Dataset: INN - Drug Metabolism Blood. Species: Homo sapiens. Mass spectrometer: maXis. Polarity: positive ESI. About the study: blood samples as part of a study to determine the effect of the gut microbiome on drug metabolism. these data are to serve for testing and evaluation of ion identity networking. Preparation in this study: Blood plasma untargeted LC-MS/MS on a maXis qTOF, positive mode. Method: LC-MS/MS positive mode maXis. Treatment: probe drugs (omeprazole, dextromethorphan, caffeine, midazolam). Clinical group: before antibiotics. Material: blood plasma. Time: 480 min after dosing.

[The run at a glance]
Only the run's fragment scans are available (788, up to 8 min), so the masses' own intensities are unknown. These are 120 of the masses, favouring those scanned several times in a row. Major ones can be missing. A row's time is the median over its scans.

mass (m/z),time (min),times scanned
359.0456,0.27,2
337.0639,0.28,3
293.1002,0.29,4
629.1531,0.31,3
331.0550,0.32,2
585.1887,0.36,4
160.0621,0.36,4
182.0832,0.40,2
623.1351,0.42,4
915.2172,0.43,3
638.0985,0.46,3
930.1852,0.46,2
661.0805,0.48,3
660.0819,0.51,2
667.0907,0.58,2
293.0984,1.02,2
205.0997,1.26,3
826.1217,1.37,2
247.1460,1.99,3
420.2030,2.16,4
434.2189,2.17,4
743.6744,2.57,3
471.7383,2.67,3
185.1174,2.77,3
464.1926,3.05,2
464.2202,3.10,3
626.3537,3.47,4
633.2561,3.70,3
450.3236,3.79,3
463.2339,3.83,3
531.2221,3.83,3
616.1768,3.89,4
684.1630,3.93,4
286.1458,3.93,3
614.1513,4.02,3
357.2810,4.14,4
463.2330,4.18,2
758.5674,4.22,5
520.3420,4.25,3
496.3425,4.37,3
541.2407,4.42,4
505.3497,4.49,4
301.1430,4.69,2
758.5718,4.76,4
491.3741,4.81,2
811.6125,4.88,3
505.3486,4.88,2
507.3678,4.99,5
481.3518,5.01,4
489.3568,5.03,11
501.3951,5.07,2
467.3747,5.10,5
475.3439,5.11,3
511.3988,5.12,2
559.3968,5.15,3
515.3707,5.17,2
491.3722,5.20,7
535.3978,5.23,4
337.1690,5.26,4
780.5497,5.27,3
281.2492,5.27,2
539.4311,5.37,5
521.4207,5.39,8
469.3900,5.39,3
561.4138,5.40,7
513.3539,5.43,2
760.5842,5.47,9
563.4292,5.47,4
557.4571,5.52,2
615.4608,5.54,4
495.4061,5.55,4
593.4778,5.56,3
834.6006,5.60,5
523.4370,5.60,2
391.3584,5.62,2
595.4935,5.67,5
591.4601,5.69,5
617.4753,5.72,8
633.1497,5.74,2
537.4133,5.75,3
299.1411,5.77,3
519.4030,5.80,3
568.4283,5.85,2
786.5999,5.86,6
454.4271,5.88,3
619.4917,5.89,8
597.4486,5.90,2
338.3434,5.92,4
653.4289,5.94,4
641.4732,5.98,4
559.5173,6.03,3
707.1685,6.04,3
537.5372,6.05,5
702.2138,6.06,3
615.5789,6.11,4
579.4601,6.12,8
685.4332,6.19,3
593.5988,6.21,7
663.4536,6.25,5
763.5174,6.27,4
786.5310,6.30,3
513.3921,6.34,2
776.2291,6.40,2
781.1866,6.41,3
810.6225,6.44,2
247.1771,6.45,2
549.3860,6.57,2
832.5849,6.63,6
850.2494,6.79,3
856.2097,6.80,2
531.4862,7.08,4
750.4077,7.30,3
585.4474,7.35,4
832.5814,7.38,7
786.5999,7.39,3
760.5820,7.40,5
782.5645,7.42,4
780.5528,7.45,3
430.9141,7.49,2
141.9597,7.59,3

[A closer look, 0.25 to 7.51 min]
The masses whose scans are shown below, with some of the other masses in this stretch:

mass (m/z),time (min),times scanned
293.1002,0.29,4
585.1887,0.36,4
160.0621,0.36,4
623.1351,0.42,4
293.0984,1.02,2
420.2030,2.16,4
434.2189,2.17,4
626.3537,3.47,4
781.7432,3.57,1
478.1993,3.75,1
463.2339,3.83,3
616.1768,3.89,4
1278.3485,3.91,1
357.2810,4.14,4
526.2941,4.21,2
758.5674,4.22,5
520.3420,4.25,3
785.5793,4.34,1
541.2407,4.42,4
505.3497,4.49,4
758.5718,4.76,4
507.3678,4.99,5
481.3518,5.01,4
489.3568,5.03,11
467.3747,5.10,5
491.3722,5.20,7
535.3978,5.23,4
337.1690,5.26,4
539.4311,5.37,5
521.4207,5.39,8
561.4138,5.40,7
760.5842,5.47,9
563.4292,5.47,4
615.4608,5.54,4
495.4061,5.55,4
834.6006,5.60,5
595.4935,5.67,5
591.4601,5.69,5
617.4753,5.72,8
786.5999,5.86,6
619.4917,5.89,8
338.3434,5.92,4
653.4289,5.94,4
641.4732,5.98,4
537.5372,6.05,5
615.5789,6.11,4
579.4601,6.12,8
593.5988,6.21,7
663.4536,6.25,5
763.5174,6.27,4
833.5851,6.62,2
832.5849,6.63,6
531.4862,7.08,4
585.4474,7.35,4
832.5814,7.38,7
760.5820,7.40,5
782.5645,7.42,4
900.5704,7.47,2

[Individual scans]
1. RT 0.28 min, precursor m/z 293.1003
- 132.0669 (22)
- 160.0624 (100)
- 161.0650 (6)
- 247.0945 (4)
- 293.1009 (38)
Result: Best structure, with high confidence: EDTA, O=C(O)CN(CCN(CC(=O)O)CC(=O)O)CC(=O)O (C10H16N2O8, [M+H]+). Likely class: Carboxylic acids and derivatives.
Peaks:
132.0669 = C5H10NO3+
247.0945 = C9H15N2O6+ (loss of CH2O2)
293.1009 = C10H17N2O8+ (precursor)
Possible structures for C10H16N2O8 [M+H]+ (probability):
EDTA, O=C(O)CN(CCN(CC(=O)O)CC(=O)O)CC(=O)O: 0.94
something else: 0.06

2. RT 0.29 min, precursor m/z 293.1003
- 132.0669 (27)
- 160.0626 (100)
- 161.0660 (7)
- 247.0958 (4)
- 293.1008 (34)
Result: C10H16N2O8, seen as [M+H]+. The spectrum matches EDTA, N(CCN(CC(=O)O)CC(=O)O)(CC(=O)O)CC(=O)O (MSI level 2). (Organic acids and derivatives / Carboxylic acids and derivatives).
Peaks:
132.0669 = C5H10NO3+
293.1008 = C10H17N2O8+ (precursor)

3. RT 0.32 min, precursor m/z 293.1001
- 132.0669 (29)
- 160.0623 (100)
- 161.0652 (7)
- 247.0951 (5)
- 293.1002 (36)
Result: Level 2: EDTA | C10H16N2O8 | [M+H]+ | C(C(=O)O)N(CCN(CC(=O)O)CC(=O)O)CC(=O)O.
Peaks:
132.0669 = C5H10NO3+
247.0951 = C9H15N2O6+ (loss of CH2O2)
293.1002 = C10H17N2O8+ (precursor)

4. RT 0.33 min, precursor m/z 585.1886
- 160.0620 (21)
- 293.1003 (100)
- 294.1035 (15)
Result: Elutes with scan 1, and the two masses fit one molecule, C10H16N2O8, as [M+H]+ there and [2M+H]+ here. That would make the ion C20H33N4O16+.
Peaks:
160.0620 = C6H10NO4+

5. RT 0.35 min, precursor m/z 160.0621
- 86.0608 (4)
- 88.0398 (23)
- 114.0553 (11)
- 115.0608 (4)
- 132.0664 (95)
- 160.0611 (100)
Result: Ion formula C6H10NO4+; adduct and structure open. May be an in-source fragment.
Peaks:
86.0608 = C4H8NO+ (loss of C2H2O3)
88.0398 = C3H6NO2+ (loss of C3H4O2)
114.0553 = C5H8NO2+ (loss of CH2O2)
132.0664 = C5H10NO3+ (loss of CO)
160.0611 = C6H10NO4+ (precursor)

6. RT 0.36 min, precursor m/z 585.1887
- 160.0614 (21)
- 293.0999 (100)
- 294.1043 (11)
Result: Comes out with scan 1, and together they fit one molecule, C10H16N2O8, as [M+H]+ there and [2M+H]+ here. So this ion is probably C20H33N4O16+.
Peaks:
160.0614 = C6H10NO4+

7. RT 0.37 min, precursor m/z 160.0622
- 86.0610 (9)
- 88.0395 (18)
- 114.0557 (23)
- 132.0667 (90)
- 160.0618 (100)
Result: Ion formula C6H10NO4+; adduct and structure open. May be an in-source fragment.
Peaks:
86.0610 = C4H8NO+ (loss of C2H2O3)
88.0395 = C3H6NO2+ (loss of C3H4O2)
114.0557 = C5H8NO2+ (loss of CH2O2)
132.0667 = C5H10NO3+ (loss of CO)
160.0618 = C6H10NO4+ (precursor)

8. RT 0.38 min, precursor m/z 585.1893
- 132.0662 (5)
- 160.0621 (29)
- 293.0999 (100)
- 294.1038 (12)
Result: Elutes with scan 1, and the two masses fit one molecule, C10H16N2O8, as [M+H]+ there and [2M+H]+ here. The ion is then C20H33N4O16+.
Peaks:
132.0662 = C5H10NO3+
160.0621 = C6H10NO4+

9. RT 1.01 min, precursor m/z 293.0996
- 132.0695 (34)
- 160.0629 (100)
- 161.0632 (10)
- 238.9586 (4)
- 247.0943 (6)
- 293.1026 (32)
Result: Best structure, with high confidence: EDTA, O=C(O)CN(CCN(CC(=O)O)CC(=O)O)CC(=O)O (C10H16N2O8, [M+H]+). Likely class: Carboxylic acids and derivatives.
Peaks:
247.0943 = C9H15N2O6+ (loss of CH2O2)
Possible structures for C10H16N2O8 [M+H]+ (probability):
EDTA, O=C(O)CN(CCN(CC(=O)O)CC(=O)O)CC(=O)O: 0.94
something else: 0.06

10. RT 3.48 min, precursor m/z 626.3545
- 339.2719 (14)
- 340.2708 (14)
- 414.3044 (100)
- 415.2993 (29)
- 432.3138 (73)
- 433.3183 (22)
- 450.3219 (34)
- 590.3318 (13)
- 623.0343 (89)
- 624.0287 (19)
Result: Ion C32H52NO11+, likely [M+H]+ of C32H51NO11; structure open. Likely class: Steroids and steroid derivatives.
Peaks:
339.2719 = C24H35O+
414.3044 = C26H40NO3+
415.2993 = C30H39O+
432.3138 = C26H42NO4+
450.3219 = C26H44NO5+
590.3318 = C32H48NO9+ (loss of 2 H2O)
Possible structures for C32H51NO11 [M+H]+ (probability):
Glycochenodeoxycholic acid 3-glucuronide, CC(CCC(=O)NCC(=O)O)C1CCC2C3C(O)CC4CC(OC5OC(C(=O)O)C(O)C(O)C5O)CCC4(C)C3CCC12C: 0.23
CC(CCC(=O)NCC(=O)O)C1CCC2C3CCC4CC(OC5OC(C(=O)O)C(O)C(O)C5O)CCC4(C)C3CC(O)C12C (in silico): 0.08
something else: 0.69

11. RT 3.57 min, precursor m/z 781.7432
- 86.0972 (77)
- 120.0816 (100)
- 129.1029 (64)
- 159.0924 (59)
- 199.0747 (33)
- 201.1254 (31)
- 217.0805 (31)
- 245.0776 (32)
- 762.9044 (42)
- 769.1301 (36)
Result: Low-mass fragments fit 86.0972 C5H12N+.

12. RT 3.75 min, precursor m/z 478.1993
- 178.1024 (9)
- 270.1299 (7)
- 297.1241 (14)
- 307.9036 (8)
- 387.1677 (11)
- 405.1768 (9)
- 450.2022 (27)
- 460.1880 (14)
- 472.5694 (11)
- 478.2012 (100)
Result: Losses from the precursor: H2O to 460.1880, CO to 450.2022. Tentative formulas, best first: C26H28N3O6+ 0.10.

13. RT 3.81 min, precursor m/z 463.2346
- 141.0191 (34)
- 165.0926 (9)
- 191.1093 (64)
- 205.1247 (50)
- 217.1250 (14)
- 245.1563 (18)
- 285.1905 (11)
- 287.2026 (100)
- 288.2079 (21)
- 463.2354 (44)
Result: Ion formula C25H35O8+; adduct and structure open.
Peaks:
141.0191 = C6H5O4+
165.0926 = C10H13O2+
205.1247 = C13H17O2+
245.1563 = C16H21O2+
287.2026 = C19H27O2+
463.2354 = C25H35O8+ (precursor)

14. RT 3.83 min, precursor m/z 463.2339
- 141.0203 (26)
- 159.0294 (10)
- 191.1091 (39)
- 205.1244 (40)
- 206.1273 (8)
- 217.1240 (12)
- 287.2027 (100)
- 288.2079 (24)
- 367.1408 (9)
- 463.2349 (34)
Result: Ion formula C25H35O8+; adduct and structure open.
Peaks:
159.0294 = C6H7O5+
205.1244 = C13H17O2+
217.1240 = C14H17O2+
287.2027 = C19H27O2+
367.1408 = C18H23O8+ (loss of C7H12)
463.2349 = C25H35O8+ (precursor)

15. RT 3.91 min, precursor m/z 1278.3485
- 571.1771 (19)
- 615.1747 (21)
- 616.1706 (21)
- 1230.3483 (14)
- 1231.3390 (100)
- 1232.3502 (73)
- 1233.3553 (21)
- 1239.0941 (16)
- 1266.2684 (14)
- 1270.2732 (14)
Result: Losses from the precursor: CH2O2 to 1232.3502, CH4S to 1230.3483.

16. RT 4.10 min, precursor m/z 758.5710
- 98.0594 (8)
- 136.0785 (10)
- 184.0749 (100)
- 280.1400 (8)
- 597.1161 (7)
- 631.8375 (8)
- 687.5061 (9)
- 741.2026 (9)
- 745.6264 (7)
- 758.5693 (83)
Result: PC 34:2, C42H80NO8P, [M+H]+; phosphatidylcholine by its class-specific fragments.
Peaks:
98.0594 = C5H8NO+
687.5061 = C42H72O5P+
758.5693 = C42H81NO8P+ (precursor)

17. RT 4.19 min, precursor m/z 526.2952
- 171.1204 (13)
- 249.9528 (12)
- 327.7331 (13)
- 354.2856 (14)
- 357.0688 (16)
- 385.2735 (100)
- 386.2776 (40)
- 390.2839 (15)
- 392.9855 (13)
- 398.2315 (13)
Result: Level 3: LPE 22:6 | C27H44NO7P | [M+H]+.
Peaks:
385.2735 = C25H37O3+

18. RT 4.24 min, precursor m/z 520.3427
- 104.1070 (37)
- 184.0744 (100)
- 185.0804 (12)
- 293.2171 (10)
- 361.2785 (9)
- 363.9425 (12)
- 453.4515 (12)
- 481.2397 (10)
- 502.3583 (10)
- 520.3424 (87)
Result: Lipid: LPC 18:2 (C26H50NO7P, [M+H]+).
Peaks:
104.1070 = C5H14NO+
520.3424 = C26H51NO7P+ (precursor)

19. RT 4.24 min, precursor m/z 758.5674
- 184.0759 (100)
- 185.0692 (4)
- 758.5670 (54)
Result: Fragments are those of a phosphatidylcholine. Mass fits PC 34:2, C42H80NO8P, as [M+H]+. Only the total of carbons and double bonds is known.
Peaks:
184.0759 = C12H10NO+
758.5670 = C42H81NO8P+ (precursor)

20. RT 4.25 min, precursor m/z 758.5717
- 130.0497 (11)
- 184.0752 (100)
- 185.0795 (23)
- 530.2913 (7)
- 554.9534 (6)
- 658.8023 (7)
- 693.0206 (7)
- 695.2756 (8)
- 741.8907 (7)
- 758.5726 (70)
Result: Fragments are those of a phosphatidylcholine. Mass fits PC 34:2, C42H80NO8P, as [M+H]+. Only the total of carbons and double bonds is known.
Peaks:
130.0497 = C5H8NO3+
758.5726 = C42H81NO8P+ (precursor)

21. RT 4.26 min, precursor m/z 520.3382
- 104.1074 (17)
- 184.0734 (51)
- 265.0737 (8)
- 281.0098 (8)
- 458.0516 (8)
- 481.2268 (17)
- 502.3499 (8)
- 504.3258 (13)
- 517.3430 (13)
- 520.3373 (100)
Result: Lipid: LPC 18:2 (C26H50NO7P, [M+H]+).
Peaks:
104.1074 = C5H14NO+
184.0734 = C5H15NO4P+
520.3373 = C26H51NO7P+ (precursor)

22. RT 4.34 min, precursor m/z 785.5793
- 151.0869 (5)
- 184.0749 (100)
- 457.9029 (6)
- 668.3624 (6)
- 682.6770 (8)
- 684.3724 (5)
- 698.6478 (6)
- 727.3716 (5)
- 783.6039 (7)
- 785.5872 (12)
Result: Best ion formula, uncertain: C43H82N2O8P+.

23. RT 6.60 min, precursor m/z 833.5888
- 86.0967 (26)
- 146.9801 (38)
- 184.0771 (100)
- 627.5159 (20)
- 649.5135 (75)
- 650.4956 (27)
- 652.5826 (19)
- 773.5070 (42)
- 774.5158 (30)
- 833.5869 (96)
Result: Best ion formula, uncertain: C47H82N2O8P+. A better scan would help confirm this.

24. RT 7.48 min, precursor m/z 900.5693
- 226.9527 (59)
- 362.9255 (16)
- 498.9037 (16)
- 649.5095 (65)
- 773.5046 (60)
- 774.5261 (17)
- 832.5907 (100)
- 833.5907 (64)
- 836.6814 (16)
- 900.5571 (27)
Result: Best ion formula, uncertain: C49H84NNaO10P+. This ion alone may not settle the call.

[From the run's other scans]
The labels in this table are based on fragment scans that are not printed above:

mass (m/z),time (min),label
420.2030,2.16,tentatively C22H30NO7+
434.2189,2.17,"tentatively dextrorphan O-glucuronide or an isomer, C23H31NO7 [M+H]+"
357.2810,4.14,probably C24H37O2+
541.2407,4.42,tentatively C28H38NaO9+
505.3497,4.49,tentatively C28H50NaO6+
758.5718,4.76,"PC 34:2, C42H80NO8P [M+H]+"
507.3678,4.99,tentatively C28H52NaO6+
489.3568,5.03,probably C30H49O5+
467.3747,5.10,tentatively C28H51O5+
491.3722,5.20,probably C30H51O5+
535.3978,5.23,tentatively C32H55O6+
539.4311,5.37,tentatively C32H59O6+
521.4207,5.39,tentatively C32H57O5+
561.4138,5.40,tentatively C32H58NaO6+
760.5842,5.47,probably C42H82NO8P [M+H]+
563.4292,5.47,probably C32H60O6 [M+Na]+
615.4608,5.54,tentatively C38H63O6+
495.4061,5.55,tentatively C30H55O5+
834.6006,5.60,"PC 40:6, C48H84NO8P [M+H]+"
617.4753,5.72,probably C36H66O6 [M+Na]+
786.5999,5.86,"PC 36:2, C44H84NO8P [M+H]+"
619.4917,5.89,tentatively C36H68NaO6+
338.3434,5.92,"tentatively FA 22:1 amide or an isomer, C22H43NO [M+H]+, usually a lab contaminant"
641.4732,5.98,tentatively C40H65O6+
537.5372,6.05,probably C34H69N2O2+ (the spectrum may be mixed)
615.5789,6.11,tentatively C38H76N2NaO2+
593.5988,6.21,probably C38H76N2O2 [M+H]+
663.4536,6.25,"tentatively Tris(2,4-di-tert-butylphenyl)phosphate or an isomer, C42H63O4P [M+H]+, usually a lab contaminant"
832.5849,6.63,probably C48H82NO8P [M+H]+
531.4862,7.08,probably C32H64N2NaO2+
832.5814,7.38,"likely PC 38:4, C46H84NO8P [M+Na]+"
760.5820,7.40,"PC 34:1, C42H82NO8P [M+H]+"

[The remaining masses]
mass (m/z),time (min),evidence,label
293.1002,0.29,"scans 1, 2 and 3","EDTA, C10H16N2O8 [M+H]+, usually a lab contaminant"
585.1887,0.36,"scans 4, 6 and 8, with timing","probably [2M+H]+ of the molecule that gives 293.1002 (EDTA), usually a lab contaminant"
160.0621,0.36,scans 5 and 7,C6H10NO4+
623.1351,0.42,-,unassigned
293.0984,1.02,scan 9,"EDTA, C10H16N2O8 [M+H]+, usually a lab contaminant"
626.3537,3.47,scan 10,probably C32H51NO11 [M+H]+
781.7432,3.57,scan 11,unassigned
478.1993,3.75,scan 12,unassigned
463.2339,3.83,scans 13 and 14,C25H35O8+
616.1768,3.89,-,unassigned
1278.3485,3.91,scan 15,unassigned
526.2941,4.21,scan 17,"LPE 22:6, C27H44NO7P [M+H]+"
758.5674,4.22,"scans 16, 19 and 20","PC 34:2, C42H80NO8P [M+H]+"
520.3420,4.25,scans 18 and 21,"LPC 18:2, C26H50NO7P [M+H]+"
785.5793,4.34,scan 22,tentatively C43H82N2O8P+
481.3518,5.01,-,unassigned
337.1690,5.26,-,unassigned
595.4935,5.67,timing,probably [M+H]+ of the molecule that gives 617.4753 (C36H66O6)
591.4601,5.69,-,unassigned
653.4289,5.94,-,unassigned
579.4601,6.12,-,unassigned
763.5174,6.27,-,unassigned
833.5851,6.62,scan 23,tentatively C47H82N2O8P+
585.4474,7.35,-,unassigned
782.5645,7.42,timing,probably [M+Na]+ of the molecule that gives 760.5820 (PC 34:1)
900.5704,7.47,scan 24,tentatively C49H84NNaO10P+

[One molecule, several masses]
- At 0.29 min, 2 masses probably come from one molecule, EDTA (C10H16N2O8), usually a lab contaminant: 293.1002 [M+H]+ and 585.1887 [2M+H]+.
- At 5.72 min, 2 masses probably come from one molecule, C36H66O6: 617.4753 [M+Na]+ and 595.4935 [M+H]+.
- At 7.40 min, 2 masses probably come from one molecule, PC 34:1 (C42H82NO8P): 760.5820 [M+H]+ and 782.5645 [M+Na]+.